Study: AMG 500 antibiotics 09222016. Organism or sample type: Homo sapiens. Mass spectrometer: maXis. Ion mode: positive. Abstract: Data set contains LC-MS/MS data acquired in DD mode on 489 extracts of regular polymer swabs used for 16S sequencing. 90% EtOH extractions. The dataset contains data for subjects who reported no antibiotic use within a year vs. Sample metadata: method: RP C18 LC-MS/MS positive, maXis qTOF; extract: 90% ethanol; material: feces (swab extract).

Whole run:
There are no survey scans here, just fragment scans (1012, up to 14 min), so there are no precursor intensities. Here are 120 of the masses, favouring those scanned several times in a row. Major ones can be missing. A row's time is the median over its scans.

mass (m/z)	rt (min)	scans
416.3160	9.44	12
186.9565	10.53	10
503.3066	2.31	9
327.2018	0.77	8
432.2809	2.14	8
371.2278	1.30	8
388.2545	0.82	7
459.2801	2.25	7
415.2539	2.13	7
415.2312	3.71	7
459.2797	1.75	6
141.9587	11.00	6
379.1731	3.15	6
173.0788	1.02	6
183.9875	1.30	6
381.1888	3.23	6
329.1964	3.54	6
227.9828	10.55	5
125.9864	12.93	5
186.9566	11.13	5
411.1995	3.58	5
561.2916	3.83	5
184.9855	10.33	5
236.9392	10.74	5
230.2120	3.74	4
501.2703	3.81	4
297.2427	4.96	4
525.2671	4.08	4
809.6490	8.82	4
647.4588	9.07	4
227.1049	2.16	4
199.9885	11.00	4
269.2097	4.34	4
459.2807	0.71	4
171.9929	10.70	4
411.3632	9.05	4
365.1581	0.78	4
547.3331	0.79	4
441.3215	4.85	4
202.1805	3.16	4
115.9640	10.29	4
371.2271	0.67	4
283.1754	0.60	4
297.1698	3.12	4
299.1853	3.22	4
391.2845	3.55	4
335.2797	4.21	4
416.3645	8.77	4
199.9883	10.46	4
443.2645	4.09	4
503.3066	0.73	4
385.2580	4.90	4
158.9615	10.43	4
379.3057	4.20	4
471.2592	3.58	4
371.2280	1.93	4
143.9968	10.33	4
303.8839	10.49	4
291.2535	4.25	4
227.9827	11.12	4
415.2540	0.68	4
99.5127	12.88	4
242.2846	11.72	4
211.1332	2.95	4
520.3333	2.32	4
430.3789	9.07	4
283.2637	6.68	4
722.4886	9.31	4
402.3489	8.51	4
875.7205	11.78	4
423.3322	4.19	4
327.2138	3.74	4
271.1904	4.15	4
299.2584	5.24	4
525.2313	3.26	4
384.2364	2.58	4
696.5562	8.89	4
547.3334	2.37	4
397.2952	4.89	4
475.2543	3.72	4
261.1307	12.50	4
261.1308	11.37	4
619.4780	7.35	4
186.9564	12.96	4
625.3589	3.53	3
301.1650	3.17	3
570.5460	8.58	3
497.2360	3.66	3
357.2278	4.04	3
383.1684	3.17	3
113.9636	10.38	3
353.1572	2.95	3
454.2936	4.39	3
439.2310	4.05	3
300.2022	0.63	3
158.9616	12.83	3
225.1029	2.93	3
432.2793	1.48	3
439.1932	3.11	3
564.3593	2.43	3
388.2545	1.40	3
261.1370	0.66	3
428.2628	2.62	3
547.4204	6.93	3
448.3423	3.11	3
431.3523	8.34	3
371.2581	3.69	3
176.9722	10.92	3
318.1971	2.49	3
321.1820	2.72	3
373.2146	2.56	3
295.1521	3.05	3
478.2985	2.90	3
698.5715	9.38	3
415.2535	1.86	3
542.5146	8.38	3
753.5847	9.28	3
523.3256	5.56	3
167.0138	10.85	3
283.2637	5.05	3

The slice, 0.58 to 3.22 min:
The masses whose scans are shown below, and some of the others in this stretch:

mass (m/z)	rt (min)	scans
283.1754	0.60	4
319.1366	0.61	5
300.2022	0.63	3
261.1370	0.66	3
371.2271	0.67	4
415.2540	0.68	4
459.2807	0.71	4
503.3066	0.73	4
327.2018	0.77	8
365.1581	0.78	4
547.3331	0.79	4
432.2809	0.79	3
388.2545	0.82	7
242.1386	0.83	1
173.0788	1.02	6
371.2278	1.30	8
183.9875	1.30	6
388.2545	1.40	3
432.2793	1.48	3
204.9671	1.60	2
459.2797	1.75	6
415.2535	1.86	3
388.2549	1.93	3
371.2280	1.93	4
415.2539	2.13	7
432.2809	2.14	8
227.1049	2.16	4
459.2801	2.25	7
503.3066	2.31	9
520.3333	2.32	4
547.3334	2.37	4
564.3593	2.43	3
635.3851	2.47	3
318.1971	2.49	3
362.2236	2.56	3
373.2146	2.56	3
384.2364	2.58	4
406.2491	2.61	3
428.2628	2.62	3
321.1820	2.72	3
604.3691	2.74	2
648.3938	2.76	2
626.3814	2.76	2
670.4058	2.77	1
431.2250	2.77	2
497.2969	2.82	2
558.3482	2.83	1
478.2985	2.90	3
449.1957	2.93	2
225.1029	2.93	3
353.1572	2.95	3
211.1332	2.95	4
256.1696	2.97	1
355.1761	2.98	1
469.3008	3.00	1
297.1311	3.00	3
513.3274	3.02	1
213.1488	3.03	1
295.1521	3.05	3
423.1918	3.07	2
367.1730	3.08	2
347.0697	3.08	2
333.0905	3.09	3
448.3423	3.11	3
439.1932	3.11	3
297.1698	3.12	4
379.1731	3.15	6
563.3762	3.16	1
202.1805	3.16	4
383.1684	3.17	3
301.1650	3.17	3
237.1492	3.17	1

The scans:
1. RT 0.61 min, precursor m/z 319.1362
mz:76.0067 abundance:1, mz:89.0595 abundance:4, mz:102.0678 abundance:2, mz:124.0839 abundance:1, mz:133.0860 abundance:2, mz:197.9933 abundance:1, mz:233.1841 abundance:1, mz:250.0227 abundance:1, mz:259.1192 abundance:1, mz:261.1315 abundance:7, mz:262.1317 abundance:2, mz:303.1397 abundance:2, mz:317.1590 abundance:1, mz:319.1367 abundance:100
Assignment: Tentative composition C12H24NaO8+.

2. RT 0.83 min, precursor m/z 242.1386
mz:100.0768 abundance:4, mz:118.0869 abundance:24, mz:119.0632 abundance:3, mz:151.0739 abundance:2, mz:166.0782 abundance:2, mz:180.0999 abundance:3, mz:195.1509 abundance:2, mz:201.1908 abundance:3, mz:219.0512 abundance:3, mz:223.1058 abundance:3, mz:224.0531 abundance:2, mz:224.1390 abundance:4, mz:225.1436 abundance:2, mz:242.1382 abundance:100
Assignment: Ion C12H20NO4+, likely [M+H]+ of C12H19NO4; structure open.
Structure candidates for C12H19NO4 [M+H]+, most likely first:
3-[2-(2-methoxyphenoxy)ethylamino]propane-1,2-diol, COc1ccccc1OCCNCC(O)CO (26%)
not listed (74%)
Assigned peaks:
100.0768 C5H10NO+ (C7H10O3 lost)
118.0869 C5H12NO2+ (C7H8O2 lost)
242.1382 precursor

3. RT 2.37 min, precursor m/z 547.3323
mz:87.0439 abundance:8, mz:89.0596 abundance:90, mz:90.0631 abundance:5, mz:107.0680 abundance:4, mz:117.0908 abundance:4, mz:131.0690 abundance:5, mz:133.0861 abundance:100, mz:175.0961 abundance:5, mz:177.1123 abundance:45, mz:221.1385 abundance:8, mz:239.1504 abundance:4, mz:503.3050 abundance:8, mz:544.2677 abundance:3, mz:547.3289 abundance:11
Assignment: Composition C24H51O13+; not identified further. Likely class: Organooxygen compounds.
Assigned peaks:
87.0439 C4H7O2+
89.0596 C4H9O2+
117.0908 C6H13O2+
133.0861 C6H13O3+
175.0961 C8H15O4+
177.1123 C8H17O4+
221.1385 C10H21O5+
503.3050 C22H47O12+ (C2H4O lost)
547.3289 precursor

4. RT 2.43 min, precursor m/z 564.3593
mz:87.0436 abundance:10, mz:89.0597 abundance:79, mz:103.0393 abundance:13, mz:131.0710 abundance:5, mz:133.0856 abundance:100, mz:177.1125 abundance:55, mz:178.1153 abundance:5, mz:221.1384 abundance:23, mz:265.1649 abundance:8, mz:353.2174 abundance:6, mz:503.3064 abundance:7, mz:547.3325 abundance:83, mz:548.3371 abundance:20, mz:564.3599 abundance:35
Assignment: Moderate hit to dodecaethylene glycol, C(COCCOCCOCCOCCOCCO)OCCOCCOCCOCCOCCOCCO; C24H50O13 as [M+NH4]+. The formula is firmer than the structure.
Assigned peaks:
87.0436 C4H7O2+
89.0597 C4H9O2+
131.0710 C6H11O3+
133.0856 C6H13O3+
177.1125 C8H17O4+
221.1384 C10H21O5+
265.1649 C12H25O6+
503.3064 C22H47O12+ (C2H7NO lost)
547.3325 C24H51O13+ (NH3 lost)
564.3599 precursor

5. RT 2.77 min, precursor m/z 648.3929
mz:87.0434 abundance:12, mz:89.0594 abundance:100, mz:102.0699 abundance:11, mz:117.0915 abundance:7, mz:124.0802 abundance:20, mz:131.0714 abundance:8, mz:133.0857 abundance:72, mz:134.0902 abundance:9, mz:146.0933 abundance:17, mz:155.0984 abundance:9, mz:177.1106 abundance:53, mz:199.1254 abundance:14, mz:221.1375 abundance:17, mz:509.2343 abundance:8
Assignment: Low-mass fragments fit 117.0915 C6H13O2+, 89.0594 C4H9O2+, 87.0434 C4H7O2+. Possible markers: 89.0594 (polyethylene glycol unit).

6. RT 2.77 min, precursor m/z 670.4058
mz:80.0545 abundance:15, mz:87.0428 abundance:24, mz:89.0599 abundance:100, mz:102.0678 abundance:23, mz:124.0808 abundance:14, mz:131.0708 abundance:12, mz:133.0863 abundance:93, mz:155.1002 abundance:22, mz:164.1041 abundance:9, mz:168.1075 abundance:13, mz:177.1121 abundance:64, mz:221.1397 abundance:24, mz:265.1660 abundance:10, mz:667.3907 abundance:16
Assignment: Low-mass fragments fit 133.0863 C6H13O3+, 131.0708 C6H11O3+, 89.0599 C4H9O2+. Possible markers: 133.0863 (polyethylene glycol unit), 89.0599 (polyethylene glycol unit).

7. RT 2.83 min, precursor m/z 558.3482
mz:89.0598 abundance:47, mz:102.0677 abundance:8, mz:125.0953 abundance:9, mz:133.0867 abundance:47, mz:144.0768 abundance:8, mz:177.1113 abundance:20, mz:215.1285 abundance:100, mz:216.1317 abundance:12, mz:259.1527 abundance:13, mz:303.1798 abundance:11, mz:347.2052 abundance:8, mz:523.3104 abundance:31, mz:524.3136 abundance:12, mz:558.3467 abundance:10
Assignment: Ion C25H52NO12+, likely [M+NH4]+ of C25H48O12; structure open.
Structure candidates for C25H48O12 [M+NH4]+, most likely first:
O=C(O)CCCCCCCC(=O)OCCOCCOCCOCCOCCOCCOCCOCCO (in silico) (13%)
not listed (87%)
Assigned peaks:
89.0598 C4H9O2+
125.0953 C8H13O+
133.0867 C6H13O3+
177.1113 C8H17O4+
215.1285 C11H19O4+
259.1527 C13H23O5+
303.1798 C15H27O6+
523.3104 C25H47O11+ (H2O + NH3 lost)
558.3467 precursor

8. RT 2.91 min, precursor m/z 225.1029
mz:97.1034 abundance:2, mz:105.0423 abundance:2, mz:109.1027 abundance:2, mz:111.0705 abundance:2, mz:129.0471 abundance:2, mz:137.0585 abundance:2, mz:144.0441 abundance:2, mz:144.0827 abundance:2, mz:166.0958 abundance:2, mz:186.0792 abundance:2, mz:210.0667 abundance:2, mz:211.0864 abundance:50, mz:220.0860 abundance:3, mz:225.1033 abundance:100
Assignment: Candidate ion formulas, none certain: C14H13N2O+, score 0.63. Top candidate: [M+H]+ of C14H12N2O. Assuming C14H13N2O+: assigned ions: 211.0864 C13H11N2O+, 144.0441 C9H6NO+.

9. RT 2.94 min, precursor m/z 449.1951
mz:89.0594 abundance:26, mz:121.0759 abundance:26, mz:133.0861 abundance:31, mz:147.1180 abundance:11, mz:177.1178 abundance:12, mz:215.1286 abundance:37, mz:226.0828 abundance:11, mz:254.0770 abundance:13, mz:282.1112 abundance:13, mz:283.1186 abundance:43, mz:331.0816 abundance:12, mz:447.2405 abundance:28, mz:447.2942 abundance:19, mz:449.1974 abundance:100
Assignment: Low-mass fragments fit 147.1180 C11H15+, 121.0759 C7H9N2+, 89.0594 C4H9O2+. Possible markers: 89.0594 (polyethylene glycol unit). Candidate ion formulas, none certain: C19H33N2O8S+, score 0.09.

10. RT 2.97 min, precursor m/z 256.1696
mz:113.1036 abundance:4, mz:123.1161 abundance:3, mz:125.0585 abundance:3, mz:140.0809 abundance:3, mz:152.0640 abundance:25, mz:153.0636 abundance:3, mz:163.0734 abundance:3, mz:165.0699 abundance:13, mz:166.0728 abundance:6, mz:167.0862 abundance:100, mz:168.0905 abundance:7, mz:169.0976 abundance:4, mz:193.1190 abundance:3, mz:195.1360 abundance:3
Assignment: Candidate ion formulas, none certain: C17H22NO+, score 0.31.

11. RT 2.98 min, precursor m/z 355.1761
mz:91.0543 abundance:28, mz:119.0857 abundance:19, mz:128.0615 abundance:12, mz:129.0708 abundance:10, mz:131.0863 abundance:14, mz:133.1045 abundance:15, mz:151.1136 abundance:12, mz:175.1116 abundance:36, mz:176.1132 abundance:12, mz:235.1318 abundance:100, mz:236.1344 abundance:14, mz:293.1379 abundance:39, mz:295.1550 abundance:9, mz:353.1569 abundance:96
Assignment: Ion C18H27O7+, likely [M+H]+ of C18H26O7; structure open.
Structure candidates for C18H26O7 [M+H]+, most likely first:
CC(=O)OCC(OC(C)=O)C(OC(C)=O)C1CC(C)=C(C)CC1C=O (19%)
not listed (81%)
Assigned peaks:
91.0543 C7H7+
119.0857 C9H11+
128.0615 C10H8+•
129.0708 C10H9+
131.0863 C10H11+
175.1116 C12H15O+ (C6H12O6 lost)
235.1318 C14H19O3+ (C4H8O4 lost)
293.1379 C16H21O5+ (C2H6O2 lost)
295.1550 C16H23O5+ (C2H4O2 lost)

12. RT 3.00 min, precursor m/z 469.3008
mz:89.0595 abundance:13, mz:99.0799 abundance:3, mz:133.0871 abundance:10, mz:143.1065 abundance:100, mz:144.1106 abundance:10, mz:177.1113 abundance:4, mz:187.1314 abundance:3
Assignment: Composition C22H45O10+; not identified further.
Assigned peaks:
89.0595 C4H9O2+
143.1065 C8H15O2+

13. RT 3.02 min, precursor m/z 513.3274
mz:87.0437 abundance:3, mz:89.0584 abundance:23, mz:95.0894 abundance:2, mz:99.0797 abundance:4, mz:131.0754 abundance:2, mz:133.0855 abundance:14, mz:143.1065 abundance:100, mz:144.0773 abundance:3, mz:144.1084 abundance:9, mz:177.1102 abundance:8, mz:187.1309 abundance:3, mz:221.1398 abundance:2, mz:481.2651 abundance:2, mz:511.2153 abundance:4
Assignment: Ion C24H49O11+, likely [M+H]+ of C24H48O11; structure open. A better scan would help confirm this.
Structure candidates for C24H48O11 [M+H]+, most likely first:
CCCCCC(=O)OCCOCCOCCOCCOCCOCCOCCOCCOCCO (28%)
not listed (72%)
Assigned peaks:
133.0855 C6H13O3+
143.1065 C8H15O2+

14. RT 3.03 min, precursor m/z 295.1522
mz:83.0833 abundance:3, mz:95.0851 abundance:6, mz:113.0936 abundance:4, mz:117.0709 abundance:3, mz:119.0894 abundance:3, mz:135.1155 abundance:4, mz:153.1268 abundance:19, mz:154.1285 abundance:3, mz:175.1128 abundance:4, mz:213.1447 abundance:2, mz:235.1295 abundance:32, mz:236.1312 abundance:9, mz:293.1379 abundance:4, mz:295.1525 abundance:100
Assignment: Ion C14H24NaO5+, likely [M+Na]+ of C14H24O5; structure open.
Structure candidates for C14H24O5 [M+Na]+, most likely first:
CC(=O)OC1CC(C(C)(C)O)C(OC(C)=O)CC1C (32%)
CC(=O)OCC(C)C1OCC(OC(C)=O)C(C)C1C (5%)
CCC1(C(C)C)OC(OC(C)=O)C(OC(C)=O)C1C (5%)
[(3R,4S)-2-acetyloxy-4,5,5-triethyloxolan-3-yl] acetate, CCC1C(OC(C)=O)C(OC(C)=O)OC1(CC)CC (4%)
not listed (54%)
Assigned peaks:
95.0851 C7H11+
117.0709 C9H9+
153.1268 C10H17O+ (C4H7NaO4 lost)
175.1128 C12H15O+
235.1295 C12H20NaO3+ (C2H4O2 lost)
295.1525 precursor

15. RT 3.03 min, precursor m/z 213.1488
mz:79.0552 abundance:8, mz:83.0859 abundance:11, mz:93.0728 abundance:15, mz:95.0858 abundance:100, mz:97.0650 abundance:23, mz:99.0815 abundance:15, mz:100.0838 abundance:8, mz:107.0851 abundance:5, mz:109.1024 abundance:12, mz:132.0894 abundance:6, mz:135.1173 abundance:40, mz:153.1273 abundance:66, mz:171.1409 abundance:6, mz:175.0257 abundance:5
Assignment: Ion C12H21O3+, likely [M+H]+ of C12H20O3; structure open.
Assigned peaks:
79.0552 C6H7+ (C6H14O3 lost)
83.0859 C6H11+ (C6H10O3 lost)
95.0858 C7H11+ (C5H10O3 lost)
97.0650 C6H9O+ (C6H12O2 lost)
99.0815 C6H11O+ (C6H10O2 lost)
107.0851 C8H11+ (C4H10O3 lost)
135.1173 C10H15+ (C2H6O3 lost)
153.1273 C10H17O+ (C2H4O2 lost)

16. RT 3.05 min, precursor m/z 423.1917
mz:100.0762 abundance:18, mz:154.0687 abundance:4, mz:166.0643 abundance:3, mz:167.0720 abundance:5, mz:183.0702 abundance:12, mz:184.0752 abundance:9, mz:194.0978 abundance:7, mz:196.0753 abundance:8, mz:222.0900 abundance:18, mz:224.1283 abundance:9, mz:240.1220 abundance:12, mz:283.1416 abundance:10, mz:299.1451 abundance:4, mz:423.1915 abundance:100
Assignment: Low-mass fragments fit 100.0762 C5H10NO+.

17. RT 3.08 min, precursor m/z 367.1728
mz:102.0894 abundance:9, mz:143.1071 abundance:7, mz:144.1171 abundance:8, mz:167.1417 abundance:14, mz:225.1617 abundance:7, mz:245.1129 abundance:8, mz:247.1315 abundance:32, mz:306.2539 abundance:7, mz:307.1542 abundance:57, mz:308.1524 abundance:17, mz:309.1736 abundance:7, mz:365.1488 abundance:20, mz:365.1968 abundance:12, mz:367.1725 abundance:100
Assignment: Tentative composition C17H28NaO7+.

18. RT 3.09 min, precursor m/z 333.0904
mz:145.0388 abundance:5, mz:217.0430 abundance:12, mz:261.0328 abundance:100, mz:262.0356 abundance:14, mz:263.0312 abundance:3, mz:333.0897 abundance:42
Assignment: Ion C16H17N2O4S+, likely [M+H]+ of C16H16N2O4S; structure open. Likely class: Azoles.
Structure candidates for C16H16N2O4S [M+H]+, most likely first:
Cc1nc(-c2ccc(OCC(C)CO)c(C#N)c2)sc1C(=O)O (14%)
not listed (86%)
Assigned peaks:
145.0388 C8H5N2O+ (C8H12O3S lost)
217.0430 C11H9N2OS+ (C5H8O3 lost)
261.0328 C12H9N2O3S+ (C4H8O lost)
333.0897 precursor

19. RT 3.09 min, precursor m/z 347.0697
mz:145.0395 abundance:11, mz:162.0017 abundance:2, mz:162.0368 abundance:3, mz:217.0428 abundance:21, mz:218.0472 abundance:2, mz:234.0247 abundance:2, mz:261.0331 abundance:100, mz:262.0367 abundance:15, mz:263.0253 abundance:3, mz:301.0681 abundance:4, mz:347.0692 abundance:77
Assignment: [M+H]+ of C16H14N2O5S; best candidate, uncertain: Cc1nc(-c2ccc(OCC(C)C(=O)O)c(C#N)c2)sc1C(=O)O.
Structure candidates for C16H14N2O5S [M+H]+, most likely first:
Cc1nc(-c2ccc(OCC(C)C(=O)O)c(C#N)c2)sc1C(=O)O (61%)
CCC(Oc1ccc(-c2nc(C)c(C(=O)O)s2)cc1C#N)C(=O)O (in silico) (4%)
not listed (35%)
Assigned peaks:
145.0395 C8H5N2O+
217.0428 C11H9N2OS+ (C5H6O4 lost)
261.0331 C12H9N2O3S+ (C4H6O2 lost)
347.0692 precursor

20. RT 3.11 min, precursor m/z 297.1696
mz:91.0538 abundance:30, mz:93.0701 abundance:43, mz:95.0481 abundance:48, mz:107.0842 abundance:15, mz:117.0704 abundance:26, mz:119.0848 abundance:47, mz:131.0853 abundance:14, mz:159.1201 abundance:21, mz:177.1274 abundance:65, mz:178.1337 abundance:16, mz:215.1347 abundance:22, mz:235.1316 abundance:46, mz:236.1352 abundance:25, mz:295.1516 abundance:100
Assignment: Ion C16H25O5+, likely [M+H]+ of C16H24O5; structure open. A better scan would help confirm this.
Structure candidates for C16H24O5 [M+H]+, most likely first:
7-(4-acetyloxy-5-oxocyclopenten-1-yl)heptyl acetate, CC(=O)OCCCCCCCC1=CCC(OC(C)=O)C1=O (15%)
Talaperoxide A, CC(=O)OC1CCC23CC1OOC2(C)C(=O)CCC3(C)C (8%)
7-(2-acetyloxy-5-oxocyclopent-3-en-1-yl)heptyl acetate, CC(=O)OCCCCCCCC1C(=O)C=CC1OC(C)=O (4%)
not listed (73%)
Assigned peaks:
91.0538 C7H7+
93.0701 C7H9+
95.0481 C6H7O+
117.0704 C9H9+ (C7H16O5 lost)
119.0848 C9H11+ (C7H14O5 lost)
131.0853 C10H11+ (C6H14O5 lost)
177.1274 C12H17O+ (C4H8O4 lost)
235.1316 C14H19O3+ (C2H6O2 lost)

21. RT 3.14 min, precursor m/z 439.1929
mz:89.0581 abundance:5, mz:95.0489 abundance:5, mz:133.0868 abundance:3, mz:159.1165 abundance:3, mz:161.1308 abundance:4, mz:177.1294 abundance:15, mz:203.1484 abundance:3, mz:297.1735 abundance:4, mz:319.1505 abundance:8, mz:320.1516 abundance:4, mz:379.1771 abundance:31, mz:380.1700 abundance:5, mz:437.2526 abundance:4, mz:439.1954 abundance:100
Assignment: Tentative composition C20H32NaO9+. A better scan would help confirm this.
Assigned peaks:
95.0489 C6H7O+
133.0868 C6H13O3+
159.1165 C12H15+
319.1505 C16H24NaO5+ (C4H8O4 lost)
379.1771 C20H27O7+
439.1954 precursor

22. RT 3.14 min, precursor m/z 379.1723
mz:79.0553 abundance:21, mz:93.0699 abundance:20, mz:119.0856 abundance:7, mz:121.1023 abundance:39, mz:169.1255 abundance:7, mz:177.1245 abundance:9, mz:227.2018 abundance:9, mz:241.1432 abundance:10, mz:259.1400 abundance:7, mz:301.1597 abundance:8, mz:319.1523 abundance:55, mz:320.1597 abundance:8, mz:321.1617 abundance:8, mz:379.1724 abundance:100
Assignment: Tentative composition C18H28NaO7+.
Assigned peaks:
79.0553 C6H7+
93.0699 C7H9+
119.0856 C9H11+
177.1245 C10H18NaO+
227.2018 C14H27O2+ (C4HNaO5 lost)
241.1432 C13H21O4+ (C5H7NaO3 lost)
319.1523 C16H24NaO5+ (C2H4O2 lost)
320.1597 C16H25NaO5+•
379.1724 precursor

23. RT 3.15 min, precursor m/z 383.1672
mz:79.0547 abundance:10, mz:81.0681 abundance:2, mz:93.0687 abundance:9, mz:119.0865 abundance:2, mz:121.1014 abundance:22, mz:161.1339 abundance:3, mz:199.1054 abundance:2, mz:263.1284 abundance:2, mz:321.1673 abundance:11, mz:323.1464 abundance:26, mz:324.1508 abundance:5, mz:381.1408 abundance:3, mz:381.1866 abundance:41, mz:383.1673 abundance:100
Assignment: Ion C17H28NaO8+, likely [M+Na]+ of C17H28O8; structure open. Likely class: Carboxylic acids and derivatives.
Structure candidates for C17H28O8 [M+Na]+, most likely first:
4,6,8-triacetyloxynonan-2-yl acetate, CC(=O)OC(C)CC(CC(CC(C)OC(C)=O)OC(C)=O)OC(C)=O (25%)
[5-acetyloxy-3,3-bis(2-acetyloxyethyl)pentyl] acetate, CC(=O)OCCC(CCOC(C)=O)(CCOC(C)=O)CCOC(C)=O (23%)
[(2R,3R,4R,5S)-3,4,5-triacetyloxynonan-2-yl] acetate, CCCCC(OC(C)=O)C(OC(C)=O)C(OC(C)=O)C(C)OC(C)=O (8%)
not listed (44%)
Assigned peaks:
79.0547 C6H7+
119.0865 C9H11+
121.1014 C9H13+
263.1284 C15H19O4+
321.1673 C16H26NaO5+ (CH2O3 lost)
323.1464 C15H24NaO6+ (C2H4O2 lost)
383.1673 precursor

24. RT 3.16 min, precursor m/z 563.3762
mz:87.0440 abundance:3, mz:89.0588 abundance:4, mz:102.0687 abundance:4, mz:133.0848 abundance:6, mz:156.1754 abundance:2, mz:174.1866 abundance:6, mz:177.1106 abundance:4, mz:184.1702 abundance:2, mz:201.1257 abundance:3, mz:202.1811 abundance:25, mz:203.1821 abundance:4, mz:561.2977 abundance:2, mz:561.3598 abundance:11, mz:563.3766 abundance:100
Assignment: Tentative composition C27H56NaO10+. Another ion of the same compound would help confirm this.

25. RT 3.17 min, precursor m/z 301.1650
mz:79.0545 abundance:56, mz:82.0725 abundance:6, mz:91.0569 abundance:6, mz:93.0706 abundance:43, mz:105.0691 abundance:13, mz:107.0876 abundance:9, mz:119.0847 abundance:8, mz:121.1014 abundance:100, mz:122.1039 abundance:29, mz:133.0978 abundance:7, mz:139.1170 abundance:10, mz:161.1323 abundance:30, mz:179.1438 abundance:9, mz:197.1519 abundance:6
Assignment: Ion C15H25O6+, likely [M+H]+ of C15H24O6; structure open.
Assigned peaks:
79.0545 C6H7+
93.0706 C7H9+
105.0691 C8H9+ (C7H16O6 lost)
119.0847 C9H11+ (C6H14O6 lost)
121.1014 C9H13+ (C6H12O6 lost)
161.1323 C12H17+ (C3H8O6 lost)
179.1438 C12H19O+ (C3H6O5 lost)

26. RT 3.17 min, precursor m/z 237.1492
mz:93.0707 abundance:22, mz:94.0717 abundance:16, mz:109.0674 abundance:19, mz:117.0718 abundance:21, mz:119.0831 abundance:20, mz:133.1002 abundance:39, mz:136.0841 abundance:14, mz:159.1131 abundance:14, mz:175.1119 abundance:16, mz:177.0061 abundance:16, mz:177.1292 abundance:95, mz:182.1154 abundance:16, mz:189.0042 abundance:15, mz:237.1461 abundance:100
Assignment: Precursor loses C2H4O2 to 177.1292. Low-mass fragments fit 93.0707 C7H9+.

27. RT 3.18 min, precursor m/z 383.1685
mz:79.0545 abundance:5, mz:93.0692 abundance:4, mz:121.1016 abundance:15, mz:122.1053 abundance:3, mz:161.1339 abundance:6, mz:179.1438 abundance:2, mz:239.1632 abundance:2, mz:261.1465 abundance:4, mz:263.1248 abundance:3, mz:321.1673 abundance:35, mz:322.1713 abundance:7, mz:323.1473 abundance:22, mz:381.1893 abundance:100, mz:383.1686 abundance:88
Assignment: Ion C17H28NaO8+, likely [M+Na]+ of C17H28O8; structure open.

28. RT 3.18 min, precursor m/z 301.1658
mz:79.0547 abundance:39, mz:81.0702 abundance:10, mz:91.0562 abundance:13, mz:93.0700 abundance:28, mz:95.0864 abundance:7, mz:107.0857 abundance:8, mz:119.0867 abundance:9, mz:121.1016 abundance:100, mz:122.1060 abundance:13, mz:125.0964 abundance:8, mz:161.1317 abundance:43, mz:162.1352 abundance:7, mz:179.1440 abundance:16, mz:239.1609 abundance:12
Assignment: Ion C15H25O6+, likely [M+H]+ of C15H24O6; structure open.
Assigned peaks:
79.0547 C6H7+
81.0702 C6H9+
93.0700 C7H9+
95.0864 C7H11+
107.0857 C8H11+ (C7H14O6 lost)
121.1016 C9H13+ (C6H12O6 lost)
125.0964 C8H13O+ (C7H12O5 lost)
161.1317 C12H17+ (C3H8O6 lost)
179.1440 C12H19O+ (C3H6O5 lost)

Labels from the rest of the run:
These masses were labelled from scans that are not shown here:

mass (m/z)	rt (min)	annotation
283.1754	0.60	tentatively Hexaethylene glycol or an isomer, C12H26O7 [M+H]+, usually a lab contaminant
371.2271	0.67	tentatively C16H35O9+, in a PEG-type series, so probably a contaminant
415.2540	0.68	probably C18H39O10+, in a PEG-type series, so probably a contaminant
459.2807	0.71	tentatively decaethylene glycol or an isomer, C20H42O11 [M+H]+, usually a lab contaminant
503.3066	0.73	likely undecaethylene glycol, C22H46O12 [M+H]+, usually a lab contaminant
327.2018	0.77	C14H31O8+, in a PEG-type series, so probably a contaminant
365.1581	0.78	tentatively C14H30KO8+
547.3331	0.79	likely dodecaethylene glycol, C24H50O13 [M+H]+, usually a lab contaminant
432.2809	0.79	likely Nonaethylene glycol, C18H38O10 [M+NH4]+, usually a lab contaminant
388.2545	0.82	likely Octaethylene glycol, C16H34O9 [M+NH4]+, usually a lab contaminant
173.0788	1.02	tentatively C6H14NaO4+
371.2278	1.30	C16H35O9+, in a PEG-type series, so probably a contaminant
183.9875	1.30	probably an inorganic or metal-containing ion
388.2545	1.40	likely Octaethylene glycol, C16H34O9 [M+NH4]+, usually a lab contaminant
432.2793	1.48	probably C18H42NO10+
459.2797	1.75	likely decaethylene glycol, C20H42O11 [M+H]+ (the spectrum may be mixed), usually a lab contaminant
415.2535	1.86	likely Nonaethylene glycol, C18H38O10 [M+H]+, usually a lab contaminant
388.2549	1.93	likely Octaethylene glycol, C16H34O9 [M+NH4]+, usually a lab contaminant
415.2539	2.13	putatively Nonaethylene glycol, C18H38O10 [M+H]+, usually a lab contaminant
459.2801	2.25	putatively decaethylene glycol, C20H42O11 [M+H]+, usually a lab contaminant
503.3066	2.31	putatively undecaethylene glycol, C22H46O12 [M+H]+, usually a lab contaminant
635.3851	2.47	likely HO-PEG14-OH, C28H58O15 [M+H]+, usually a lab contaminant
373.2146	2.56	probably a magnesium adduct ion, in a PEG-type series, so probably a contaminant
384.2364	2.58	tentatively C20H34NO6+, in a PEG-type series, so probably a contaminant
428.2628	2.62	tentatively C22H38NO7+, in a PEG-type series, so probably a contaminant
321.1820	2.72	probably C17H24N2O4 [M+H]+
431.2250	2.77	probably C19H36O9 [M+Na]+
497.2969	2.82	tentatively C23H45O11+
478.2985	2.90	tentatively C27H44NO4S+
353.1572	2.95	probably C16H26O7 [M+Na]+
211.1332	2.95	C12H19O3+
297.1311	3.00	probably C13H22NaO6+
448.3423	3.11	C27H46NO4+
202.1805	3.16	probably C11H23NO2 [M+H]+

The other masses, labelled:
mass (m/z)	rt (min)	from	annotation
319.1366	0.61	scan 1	tentatively C12H24NaO8+
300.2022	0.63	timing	probably [M+NH4]+ of the molecule that gives 283.1754 (tentatively Hexaethylene glycol or an isomer), usually a lab contaminant
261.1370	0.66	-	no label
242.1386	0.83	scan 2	probably C12H19NO4 [M+H]+
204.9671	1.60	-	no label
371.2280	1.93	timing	probably [M+H]+ of the molecule that gives 388.2549 (likely Octaethylene glycol), usually a lab contaminant
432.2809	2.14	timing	probably [M+NH4]+ of the molecule that gives 415.2539 (putatively Nonaethylene glycol), usually a lab contaminant
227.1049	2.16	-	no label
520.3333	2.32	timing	probably [M+NH4]+ of the molecule that gives 503.3066 (putatively undecaethylene glycol), usually a lab contaminant
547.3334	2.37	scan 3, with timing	probably [M+H]+ of the molecule that gives 564.3593 (tentatively dodecaethylene glycol or an isomer), usually a lab contaminant
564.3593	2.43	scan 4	tentatively dodecaethylene glycol or an isomer, C24H50O13 [M+NH4]+, usually a lab contaminant
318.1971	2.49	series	likely a PEG-type polymer or detergent, one of a series 44.026 Da apart in neutral mass
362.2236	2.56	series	likely a PEG-type polymer or detergent, one of a series 44.026 Da apart in neutral mass
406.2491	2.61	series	likely a PEG-type polymer or detergent, one of a series 44.026 Da apart in neutral mass
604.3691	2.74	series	likely a PEG-type polymer or detergent, one of a series 44.026 Da apart in neutral mass
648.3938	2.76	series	likely a PEG-type polymer or detergent, one of a series 44.026 Da apart in neutral mass
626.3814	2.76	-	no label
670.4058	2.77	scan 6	no label
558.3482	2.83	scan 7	probably C25H48O12 [M+NH4]+
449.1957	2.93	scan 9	no label
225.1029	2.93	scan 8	no label
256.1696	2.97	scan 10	no label
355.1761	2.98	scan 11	probably C18H26O7 [M+H]+
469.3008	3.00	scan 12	C22H45O10+
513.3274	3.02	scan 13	probably C24H48O11 [M+H]+
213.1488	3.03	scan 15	probably C12H20O3 [M+H]+
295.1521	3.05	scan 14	probably C14H24O5 [M+Na]+
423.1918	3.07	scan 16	no label
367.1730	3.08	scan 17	tentatively C17H28NaO7+
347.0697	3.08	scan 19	tentatively Cc1nc(-c2ccc(OCC(C)C(=O)O)c(C#N)c2)sc1C(=O)O, C16H14N2O5S [M+H]+
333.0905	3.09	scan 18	probably C16H16N2O4S [M+H]+
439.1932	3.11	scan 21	tentatively C20H32NaO9+
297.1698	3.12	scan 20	probably C16H24O5 [M+H]+
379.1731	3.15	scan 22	tentatively C18H28NaO7+
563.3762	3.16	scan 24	tentatively C27H56NaO10+
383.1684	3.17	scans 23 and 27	probably C17H28O8 [M+Na]+
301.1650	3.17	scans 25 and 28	probably C15H24O6 [M+H]+
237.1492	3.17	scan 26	no label

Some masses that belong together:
- At 0.60 min, 2 masses probably come from one molecule, tentatively Hexaethylene glycol or an isomer (C12H26O7), usually a lab contaminant: 283.1754 [M+H]+ and 300.2022 [M+NH4]+.
- At 1.93 min, 2 masses probably come from one molecule, likely Octaethylene glycol (C16H34O9), usually a lab contaminant: 388.2549 [M+NH4]+ and 371.2280 [M+H]+.
- At 2.13 min, 2 masses probably come from one molecule, putatively Nonaethylene glycol (C18H38O10), usually a lab contaminant: 415.2539 [M+H]+ and 432.2809 [M+NH4]+.
- At 2.31 min, 2 masses probably come from one molecule, putatively undecaethylene glycol (C22H46O12), usually a lab contaminant: 503.3066 [M+H]+ and 520.3333 [M+NH4]+.
- At 2.43 min, 2 masses probably come from one molecule, tentatively dodecaethylene glycol or an isomer (C24H50O13), usually a lab contaminant: 564.3593 [M+NH4]+ and 547.3334 [M+H]+.